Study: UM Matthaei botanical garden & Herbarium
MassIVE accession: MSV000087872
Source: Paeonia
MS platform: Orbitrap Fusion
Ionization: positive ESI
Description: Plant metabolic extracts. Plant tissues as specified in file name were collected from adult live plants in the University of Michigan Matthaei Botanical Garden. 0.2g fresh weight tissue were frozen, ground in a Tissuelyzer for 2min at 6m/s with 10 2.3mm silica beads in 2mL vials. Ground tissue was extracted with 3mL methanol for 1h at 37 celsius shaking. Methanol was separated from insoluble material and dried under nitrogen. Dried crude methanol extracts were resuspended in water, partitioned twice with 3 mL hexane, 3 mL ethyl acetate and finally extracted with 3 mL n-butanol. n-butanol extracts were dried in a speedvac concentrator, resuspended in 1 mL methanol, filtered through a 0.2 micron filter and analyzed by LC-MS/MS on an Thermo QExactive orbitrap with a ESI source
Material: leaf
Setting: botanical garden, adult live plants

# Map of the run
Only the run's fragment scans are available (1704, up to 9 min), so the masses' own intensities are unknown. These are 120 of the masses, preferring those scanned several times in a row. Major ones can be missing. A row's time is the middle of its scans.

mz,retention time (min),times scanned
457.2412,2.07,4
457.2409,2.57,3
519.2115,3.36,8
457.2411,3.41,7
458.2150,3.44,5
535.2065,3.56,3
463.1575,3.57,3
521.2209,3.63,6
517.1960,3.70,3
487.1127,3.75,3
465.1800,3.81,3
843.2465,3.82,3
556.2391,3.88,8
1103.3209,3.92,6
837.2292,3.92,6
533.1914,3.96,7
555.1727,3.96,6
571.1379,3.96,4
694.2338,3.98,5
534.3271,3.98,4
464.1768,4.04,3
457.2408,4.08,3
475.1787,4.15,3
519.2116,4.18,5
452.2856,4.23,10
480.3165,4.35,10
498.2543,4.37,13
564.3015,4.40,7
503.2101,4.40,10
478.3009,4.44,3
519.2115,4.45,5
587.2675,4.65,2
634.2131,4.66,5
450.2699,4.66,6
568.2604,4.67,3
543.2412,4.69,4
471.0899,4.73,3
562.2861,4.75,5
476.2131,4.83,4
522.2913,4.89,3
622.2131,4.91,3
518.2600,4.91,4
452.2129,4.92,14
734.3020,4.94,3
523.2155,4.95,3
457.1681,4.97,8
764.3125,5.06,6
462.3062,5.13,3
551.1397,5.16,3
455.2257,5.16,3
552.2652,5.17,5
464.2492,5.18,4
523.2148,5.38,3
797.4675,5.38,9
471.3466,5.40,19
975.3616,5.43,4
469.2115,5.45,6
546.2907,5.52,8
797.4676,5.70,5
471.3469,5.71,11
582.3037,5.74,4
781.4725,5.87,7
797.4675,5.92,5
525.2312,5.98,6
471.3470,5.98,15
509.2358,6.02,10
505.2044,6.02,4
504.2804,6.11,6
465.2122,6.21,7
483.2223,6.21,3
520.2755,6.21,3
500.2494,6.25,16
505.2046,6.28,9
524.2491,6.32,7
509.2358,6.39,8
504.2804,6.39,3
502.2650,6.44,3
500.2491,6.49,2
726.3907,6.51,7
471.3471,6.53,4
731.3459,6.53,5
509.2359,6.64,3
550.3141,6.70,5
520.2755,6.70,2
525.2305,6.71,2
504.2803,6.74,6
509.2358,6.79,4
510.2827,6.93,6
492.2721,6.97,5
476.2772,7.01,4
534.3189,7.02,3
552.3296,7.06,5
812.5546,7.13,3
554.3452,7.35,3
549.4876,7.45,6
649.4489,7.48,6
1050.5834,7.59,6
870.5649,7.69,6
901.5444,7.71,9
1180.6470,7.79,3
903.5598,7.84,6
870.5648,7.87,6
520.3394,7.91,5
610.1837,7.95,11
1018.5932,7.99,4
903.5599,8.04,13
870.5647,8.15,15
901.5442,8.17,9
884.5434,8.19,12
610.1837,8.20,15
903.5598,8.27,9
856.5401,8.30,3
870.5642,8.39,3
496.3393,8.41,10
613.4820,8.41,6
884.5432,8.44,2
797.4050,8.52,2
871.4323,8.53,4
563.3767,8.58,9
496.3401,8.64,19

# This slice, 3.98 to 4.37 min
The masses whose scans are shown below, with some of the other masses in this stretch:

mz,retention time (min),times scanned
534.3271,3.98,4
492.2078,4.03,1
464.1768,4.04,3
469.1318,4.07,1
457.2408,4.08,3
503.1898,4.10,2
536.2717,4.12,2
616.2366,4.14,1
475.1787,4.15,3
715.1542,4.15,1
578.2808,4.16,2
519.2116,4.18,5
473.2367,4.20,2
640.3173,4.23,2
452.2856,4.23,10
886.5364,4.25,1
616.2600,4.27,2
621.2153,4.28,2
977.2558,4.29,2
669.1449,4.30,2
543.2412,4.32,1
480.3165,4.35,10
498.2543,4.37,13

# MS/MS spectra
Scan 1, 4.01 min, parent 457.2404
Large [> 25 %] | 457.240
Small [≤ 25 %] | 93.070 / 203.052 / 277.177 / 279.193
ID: Ion C21H38NaO9+, likely [M+Na]+ of C21H38O9; structure open. Confidence 0.96.
Peak formulas, by exact mass: 457.240 C21H38NaO9+ (precursor) | 279.193 C15H28NaO3+ | 277.177 C15H26NaO3+ | 203.052 C6H12NaO6+ | 93.070 C7H9+

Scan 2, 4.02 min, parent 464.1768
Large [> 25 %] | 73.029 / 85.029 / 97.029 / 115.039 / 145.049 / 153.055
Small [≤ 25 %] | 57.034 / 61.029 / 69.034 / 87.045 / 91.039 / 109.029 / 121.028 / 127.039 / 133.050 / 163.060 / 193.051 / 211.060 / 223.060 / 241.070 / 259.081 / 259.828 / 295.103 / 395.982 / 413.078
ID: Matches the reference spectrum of Gaultherin. Formula C19H26O12, ion [M+NH4]+, structure COC(=O)c1ccccc1OC1OC(COC2OCC(O)C(O)C2O)C(O)C(O)C1O. Regioisomers cannot be ruled out by MS2.
Peak formulas, by exact mass: 295.103 C11H19O9+ | 259.081 C11H15O7+ | 223.060 C11H11O5+ | 211.060 C10H11O5+ | 163.060 C6H11O5+ | 153.055 C8H9O3+ | 145.049 C6H9O4+ | 133.050 C5H9O4+ | 127.039 C6H7O3+ | 121.028 C7H5O2+ | 115.039 C5H7O3+ | 109.029 C6H5O2+ | 97.029 C5H5O2+ | 91.039 C3H7O3+ | 87.045 C4H7O2+ | 85.029 C4H5O2+ | 73.029 C3H5O2+ | 69.034 C4H5O+ | 61.029 C2H5O2+ | 57.034 C3H5O+

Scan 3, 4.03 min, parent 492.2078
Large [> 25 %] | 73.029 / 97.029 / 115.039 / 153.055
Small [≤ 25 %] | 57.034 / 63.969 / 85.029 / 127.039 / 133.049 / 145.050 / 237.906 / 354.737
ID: Ion C21H34NO12+, likely [M+NH4]+ of C21H30O12; structure open. Confidence 0.97.
Peak formulas, by exact mass: 153.055 C8H9O3+ | 145.050 C6H9O4+ | 133.049 C5H9O4+ | 127.039 C6H7O3+ | 115.039 C5H7O3+ | 97.029 C5H5O2+ | 85.029 C4H5O2+ | 73.029 C3H5O2+ | 57.034 C3H5O+

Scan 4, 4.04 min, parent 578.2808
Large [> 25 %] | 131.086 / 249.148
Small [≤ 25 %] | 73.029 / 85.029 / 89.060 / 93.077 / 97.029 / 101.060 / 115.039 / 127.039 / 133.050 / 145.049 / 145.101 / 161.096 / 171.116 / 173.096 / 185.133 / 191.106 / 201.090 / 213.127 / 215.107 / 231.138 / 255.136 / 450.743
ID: Ion C26H44NO13+, likely [M+NH4]+ of C26H40O13; structure open. Confidence 0.96.
Ranked candidates for C26H40O13 [M+NH4]+: 0.12 CC1=CCC(O)C(C)=CC2OC(=O)C(C)C2C(OC2OC(COC3OCC(O)(CO)C3O)C(O)C(O)C2O)C1 | 0.88 none of these
Peak formulas, by exact mass: 249.148 C15H21O3+ | 213.127 C15H17O+ | 191.106 C12H15O2+ | 185.133 C14H17+ | 131.086 C10H11+ | 73.029 C3H5O2+

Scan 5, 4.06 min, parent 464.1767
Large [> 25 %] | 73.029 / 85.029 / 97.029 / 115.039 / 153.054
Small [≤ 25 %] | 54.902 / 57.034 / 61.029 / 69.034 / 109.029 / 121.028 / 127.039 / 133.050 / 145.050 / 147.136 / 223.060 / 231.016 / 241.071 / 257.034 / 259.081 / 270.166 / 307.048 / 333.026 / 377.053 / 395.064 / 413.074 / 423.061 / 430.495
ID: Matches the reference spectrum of Gaultherin. Formula C19H26O12, ion [M+NH4]+, structure COC(=O)c1ccccc1OC1OC(COC2OCC(O)C(O)C2O)C(O)C(O)C1O. No standard was run, so an isomer is possible.
Peak formulas, by exact mass: 259.081 C11H15O7+ | 241.071 C11H13O6+ | 223.060 C11H11O5+ | 153.054 C8H9O3+ | 145.050 C6H9O4+ | 133.050 C5H9O4+ | 127.039 C6H7O3+ | 121.028 C7H5O2+ | 115.039 C5H7O3+ | 109.029 C6H5O2+ | 97.029 C5H5O2+ | 85.029 C4H5O2+ | 73.029 C3H5O2+ | 69.034 C4H5O+ | 61.029 C2H5O2+ | 57.034 C3H5O+

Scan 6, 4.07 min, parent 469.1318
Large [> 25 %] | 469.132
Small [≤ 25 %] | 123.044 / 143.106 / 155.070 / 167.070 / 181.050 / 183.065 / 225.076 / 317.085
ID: Comes out with scan 2, and the two masses fit one molecule, C19H26O12, as [M+NH4]+ there and [M+Na]+ here. That would make the ion C19H26NaO12+.
Peak formulas, by exact mass: 469.132 C19H26NaO12+ (precursor) | 317.085 C11H18NaO9+ | 225.076 C11H13O5+ | 183.065 C9H11O4+ | 181.050 C9H9O4+ | 167.070 C9H11O3+ | 155.070 C8H11O3+ | 143.106 C8H15O2+ | 123.044 C7H7O2+

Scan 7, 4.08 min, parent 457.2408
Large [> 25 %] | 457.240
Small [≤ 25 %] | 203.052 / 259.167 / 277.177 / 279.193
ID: Ion C21H38NaO9+, likely [M+Na]+ of C21H38O9; structure open. Confidence 0.98.
Peak formulas, by exact mass: 457.240 C21H38NaO9+ (precursor) | 277.177 C15H26NaO3+ | 259.167 C15H24NaO2+ | 203.052 C6H12NaO6+

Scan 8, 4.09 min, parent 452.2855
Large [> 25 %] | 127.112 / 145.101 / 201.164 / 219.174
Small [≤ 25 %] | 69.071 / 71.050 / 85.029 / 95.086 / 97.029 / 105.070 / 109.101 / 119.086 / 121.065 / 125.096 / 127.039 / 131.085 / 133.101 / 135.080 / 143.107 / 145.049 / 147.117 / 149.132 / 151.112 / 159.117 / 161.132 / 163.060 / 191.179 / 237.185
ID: Ion C21H42NO9+, likely [M+NH4]+ of C21H38O9; structure open. Confidence 0.99.
Peak formulas, by exact mass: 237.185 C15H25O2+ | 219.174 C15H23O+ | 201.164 C15H21+ | 145.101 C11H13+ | 135.080 C9H11O+ | 127.112 C8H15O+ | 119.086 C9H11+ | 109.101 C8H13+ | 105.070 C8H9+ | 85.029 C4H5O2+ | 71.050 C4H7O+

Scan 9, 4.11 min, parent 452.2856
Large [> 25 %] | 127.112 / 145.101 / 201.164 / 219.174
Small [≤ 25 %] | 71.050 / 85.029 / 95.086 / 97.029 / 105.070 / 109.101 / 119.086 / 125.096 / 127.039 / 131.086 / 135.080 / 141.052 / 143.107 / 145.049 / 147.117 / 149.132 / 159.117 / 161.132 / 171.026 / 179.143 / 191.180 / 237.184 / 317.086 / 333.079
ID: Ion C21H42NO9+, likely [M+NH4]+ of C21H38O9; structure open. Confidence 0.99.
Peak formulas, by exact mass: 237.184 C15H25O2+ | 219.174 C15H23O+ | 201.164 C15H21+ | 145.101 C11H13+ | 145.049 C6H9O4+ | 143.107 C8H15O2+ | 127.112 C8H15O+ | 119.086 C9H11+ | 109.101 C8H13+ | 105.070 C8H9+ | 85.029 C4H5O2+ | 71.050 C4H7O+

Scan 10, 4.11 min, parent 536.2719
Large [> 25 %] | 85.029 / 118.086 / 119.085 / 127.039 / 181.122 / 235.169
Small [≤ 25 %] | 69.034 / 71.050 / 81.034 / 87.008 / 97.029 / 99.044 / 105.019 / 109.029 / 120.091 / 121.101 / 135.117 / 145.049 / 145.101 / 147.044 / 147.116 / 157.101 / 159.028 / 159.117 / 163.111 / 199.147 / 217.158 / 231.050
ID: By mass alone: 163.111 C11H15O+, 145.101 C11H13+, 135.117 C10H15+, 127.039 C6H7O3+, 121.101 C9H13+, 118.086 C5H12NO2+, 109.029 C6H5O2+, 105.019 C3H5O4+, 97.029 C5H5O2+, 85.029 C4H5O2+, 81.034 C5H5O+.

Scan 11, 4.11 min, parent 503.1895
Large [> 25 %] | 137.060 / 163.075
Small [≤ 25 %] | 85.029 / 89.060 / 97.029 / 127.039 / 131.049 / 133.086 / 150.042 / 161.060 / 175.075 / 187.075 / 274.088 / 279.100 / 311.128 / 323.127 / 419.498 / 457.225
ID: The ion is C26H31O10+. Confidence 0.99.
Peak formulas, by exact mass: 311.128 C19H19O4+ | 187.075 C12H11O2+ | 175.075 C11H11O2+ | 163.075 C10H11O2+ | 161.060 C10H9O2+ | 137.060 C8H9O2+ | 133.086 C6H13O3+ | 131.049 C9H7O+ | 127.039 C6H7O3+ | 97.029 C5H5O2+ | 89.060 C4H9O2+ | 85.029 C4H5O2+

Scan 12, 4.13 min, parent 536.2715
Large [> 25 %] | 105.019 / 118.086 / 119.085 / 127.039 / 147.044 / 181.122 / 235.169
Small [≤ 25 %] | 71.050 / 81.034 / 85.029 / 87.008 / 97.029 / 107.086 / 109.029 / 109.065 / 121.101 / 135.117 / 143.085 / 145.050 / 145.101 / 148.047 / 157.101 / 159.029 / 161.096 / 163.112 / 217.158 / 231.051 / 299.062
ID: Best ion formula, uncertain: C24H42NO12+. A better scan would help confirm this. Confidence 0.88.
Peak formulas, by exact mass: 299.062 C9H15O11+ | 235.169 C15H23O2+ | 231.051 C9H11O7+ | 217.158 C15H21O+ | 181.122 C11H17O2+ | 163.112 C11H15O+ | 161.096 C11H13O+ | 159.029 C6H7O5+ | 157.101 C12H13+ | 147.044 C9H7O2+ | 145.101 C11H13+ | 145.050 C6H9O4+ | 143.085 C11H11+ | 135.117 C10H15+ | 127.039 C6H7O3+ | 121.101 C9H13+ | 119.085 C9H11+ | 109.065 C7H9O+ | 109.029 C6H5O2+ | 107.086 C8H11+ | 105.019 C3H5O4+ | 97.029 C5H5O2+ | 87.008 C3H3O3+ | 85.029 C4H5O2+ | 81.034 C5H5O+ | 71.050 C4H7O+

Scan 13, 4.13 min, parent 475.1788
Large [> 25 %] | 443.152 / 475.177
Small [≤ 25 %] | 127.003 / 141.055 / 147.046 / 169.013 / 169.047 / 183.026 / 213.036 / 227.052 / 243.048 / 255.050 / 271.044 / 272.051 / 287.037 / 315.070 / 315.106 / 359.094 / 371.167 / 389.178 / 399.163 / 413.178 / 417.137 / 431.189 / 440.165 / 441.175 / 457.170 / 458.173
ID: Best ion formula, uncertain: C19H32NaO12+. This ion alone may not settle the call. Confidence 0.77.
Peak formulas, by exact mass: 475.177 C19H32NaO12+ (precursor) | 443.152 C18H28NaO11+ | 431.189 C18H32NaO10+ | 413.178 C18H30NaO9+ | 399.163 C17H28NaO9+ | 315.106 C12H20NaO8+ | 287.037 C9H12NaO9+ | 243.048 C8H12NaO7+ | 227.052 C8H12NaO6+ | 183.026 C6H8NaO5+ | 169.047 C6H10NaO4+ | 169.013 C7H5O5+ | 141.055 C7H9O3+ | 127.003 C5H3O4+

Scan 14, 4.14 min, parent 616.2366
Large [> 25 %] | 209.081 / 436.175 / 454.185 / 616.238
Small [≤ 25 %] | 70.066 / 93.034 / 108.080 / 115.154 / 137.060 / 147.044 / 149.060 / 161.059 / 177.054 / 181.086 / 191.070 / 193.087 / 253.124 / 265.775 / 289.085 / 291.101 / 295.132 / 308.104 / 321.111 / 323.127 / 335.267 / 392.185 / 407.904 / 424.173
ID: Best ion formula, uncertain: C31H38NO12+. Confidence 0.83.
Peak formulas, by exact mass: 616.238 C31H38NO12+ (precursor) | 454.185 C25H28NO7+ | 436.175 C25H26NO6+ | 392.185 C24H26NO4+ | 323.127 C20H19O4+ | 209.081 C11H13O4+ | 193.087 C11H13O3+ | 191.070 C11H11O3+ | 181.086 C10H13O3+ | 177.054 C10H9O3+ | 161.059 C10H9O2+

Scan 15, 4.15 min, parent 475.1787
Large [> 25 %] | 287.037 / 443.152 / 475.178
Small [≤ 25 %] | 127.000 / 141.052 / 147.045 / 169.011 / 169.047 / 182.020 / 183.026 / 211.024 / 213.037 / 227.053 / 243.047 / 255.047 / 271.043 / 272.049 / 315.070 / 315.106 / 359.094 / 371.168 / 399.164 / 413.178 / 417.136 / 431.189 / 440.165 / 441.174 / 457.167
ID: Best ion formula, uncertain: C19H32NaO12+. This ion alone may not settle the call. Confidence 0.79.
Peak formulas, by exact mass: 475.178 C19H32NaO12+ (precursor) | 457.167 C19H30NaO11+ | 443.152 C18H28NaO11+ | 431.189 C18H32NaO10+ | 413.178 C18H30NaO9+ | 399.164 C17H28NaO9+ | 359.094 C13H20NaO10+ | 315.106 C12H20NaO8+ | 315.070 C11H16NaO9+ | 287.037 C9H12NaO9+ | 271.043 C9H12NaO8+ | 255.047 C9H12NaO7+ | 243.047 C8H12NaO7+ | 227.053 C8H12NaO6+ | 213.037 C7H10NaO6+ | 183.026 C6H8NaO5+ | 169.047 C6H10NaO4+ | 169.011 C5H6NaO5+ | 141.052 C5H10NaO3+ | 127.000 C3H4NaO4+

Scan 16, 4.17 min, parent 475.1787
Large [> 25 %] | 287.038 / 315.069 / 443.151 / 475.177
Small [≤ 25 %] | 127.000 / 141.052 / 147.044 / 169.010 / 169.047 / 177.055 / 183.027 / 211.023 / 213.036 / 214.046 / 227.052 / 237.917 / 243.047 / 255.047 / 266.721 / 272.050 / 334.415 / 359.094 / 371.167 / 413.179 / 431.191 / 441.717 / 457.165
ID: Best ion formula, uncertain: C19H32NaO12+. This ion alone may not settle the call. Confidence 0.84.
Peak formulas, by exact mass: 475.177 C19H32NaO12+ (precursor) | 413.179 C18H30NaO9+ | 359.094 C13H20NaO10+ | 315.069 C11H16NaO9+ | 287.038 C9H12NaO9+ | 213.036 C7H10NaO6+ | 211.023 C7H8NaO6+ | 183.027 C6H8NaO5+ | 177.055 C10H9O3+ | 169.047 C6H10NaO4+ | 169.010 C5H6NaO5+ | 147.044 C9H7O2+ | 141.052 C5H10NaO3+ | 127.000 C3H4NaO4+

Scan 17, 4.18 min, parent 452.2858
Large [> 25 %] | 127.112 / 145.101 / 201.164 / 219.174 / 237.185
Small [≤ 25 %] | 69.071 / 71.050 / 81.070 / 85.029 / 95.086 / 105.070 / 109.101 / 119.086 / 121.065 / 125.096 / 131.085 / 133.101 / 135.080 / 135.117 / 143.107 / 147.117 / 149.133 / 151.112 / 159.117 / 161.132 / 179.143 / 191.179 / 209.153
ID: Ion C21H42NO9+, likely [M+NH4]+ of C21H38O9; structure open. Confidence 0.99.
Peak formulas, by exact mass: 237.185 C15H25O2+ | 219.174 C15H23O+ | 201.164 C15H21+ | 151.112 C10H15O+ | 145.101 C11H13+ | 143.107 C8H15O2+ | 135.080 C9H11O+ | 127.112 C8H15O+ | 119.086 C9H11+ | 109.101 C8H13+ | 105.070 C8H9+ | 71.050 C4H7O+

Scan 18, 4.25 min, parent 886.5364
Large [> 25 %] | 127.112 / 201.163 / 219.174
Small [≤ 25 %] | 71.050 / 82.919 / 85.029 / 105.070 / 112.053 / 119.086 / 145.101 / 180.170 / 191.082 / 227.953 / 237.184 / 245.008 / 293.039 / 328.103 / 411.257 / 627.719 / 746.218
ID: Comes out with scan 8, and together they fit one molecule, C21H38O9, as [M+NH4]+ there and [2M+NH4]+ here. Going by this scan only: By mass alone: 145.101 C11H13+, 127.112 C8H15O+, 119.086 C9H11+.

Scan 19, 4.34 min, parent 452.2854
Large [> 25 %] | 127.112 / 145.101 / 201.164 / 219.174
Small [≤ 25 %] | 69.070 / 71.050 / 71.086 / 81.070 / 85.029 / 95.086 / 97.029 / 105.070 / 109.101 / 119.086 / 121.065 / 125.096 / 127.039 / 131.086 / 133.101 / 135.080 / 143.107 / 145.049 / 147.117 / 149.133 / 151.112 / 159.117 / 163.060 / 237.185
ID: Ion C21H42NO9+, likely [M+NH4]+ of C21H38O9; structure open. Confidence 0.99.
Peak formulas, by exact mass: 237.185 C15H25O2+ | 219.174 C15H23O+ | 201.164 C15H21+ | 145.101 C11H13+ | 145.049 C6H9O4+ | 143.107 C8H15O2+ | 127.112 C8H15O+ | 119.086 C9H11+ | 109.101 C8H13+ | 105.070 C8H9+ | 85.029 C4H5O2+ | 71.050 C4H7O+

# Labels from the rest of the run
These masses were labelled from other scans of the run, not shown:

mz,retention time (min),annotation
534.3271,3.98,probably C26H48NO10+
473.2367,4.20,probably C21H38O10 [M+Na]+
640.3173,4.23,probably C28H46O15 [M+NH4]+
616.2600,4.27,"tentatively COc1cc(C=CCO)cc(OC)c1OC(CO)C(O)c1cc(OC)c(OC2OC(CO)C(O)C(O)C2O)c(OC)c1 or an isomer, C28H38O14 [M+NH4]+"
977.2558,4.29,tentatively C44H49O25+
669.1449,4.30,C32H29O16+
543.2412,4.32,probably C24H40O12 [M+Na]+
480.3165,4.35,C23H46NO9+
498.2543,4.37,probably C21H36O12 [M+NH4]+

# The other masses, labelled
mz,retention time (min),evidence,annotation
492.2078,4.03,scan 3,probably C21H30O12 [M+NH4]+
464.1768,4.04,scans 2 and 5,"putatively Gaultherin or an isomer, C19H26O12 [M+NH4]+"
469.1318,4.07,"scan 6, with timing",probably [M+Na]+ of the molecule that gives 464.1768 (putatively Gaultherin or an isomer)
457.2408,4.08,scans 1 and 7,probably C21H38O9 [M+Na]+
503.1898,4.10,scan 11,C26H31O10+
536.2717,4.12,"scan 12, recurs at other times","tentatively C24H42NO12+ (perhaps background, or a peak's tail)"
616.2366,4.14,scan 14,tentatively C31H38NO12+
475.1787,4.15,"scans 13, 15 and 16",tentatively C19H32NaO12+
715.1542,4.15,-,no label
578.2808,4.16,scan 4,probably C26H40O13 [M+NH4]+
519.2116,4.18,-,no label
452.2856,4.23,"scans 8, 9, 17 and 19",probably C21H38O9 [M+NH4]+
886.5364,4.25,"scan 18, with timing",probably [2M+NH4]+ of the molecule that gives 452.2856 (C21H38O9)
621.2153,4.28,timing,probably [M+Na]+ of the molecule that gives 616.2600 (C28H38O14)

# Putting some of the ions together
- At 4.04 min, 2 masses probably come from one molecule, putatively Gaultherin or an isomer (C19H26O12): 464.1768 [M+NH4]+ and 469.1318 [M+Na]+.
- At 4.23 min, 2 masses probably come from one molecule, C21H38O9: 452.2856 [M+NH4]+ and 886.5364 [2M+NH4]+.
- At 4.27 min, 2 masses probably come from one molecule, tentatively COc1cc(C=CCO)cc(OC)c1OC(CO)C(O)c1cc(OC)c(OC2OC(CO)C(O)C(O)C2O)c(OC)c1 or an isomer (C28H38O14): 616.2600 [M+NH4]+ and 621.2153 [M+Na]+.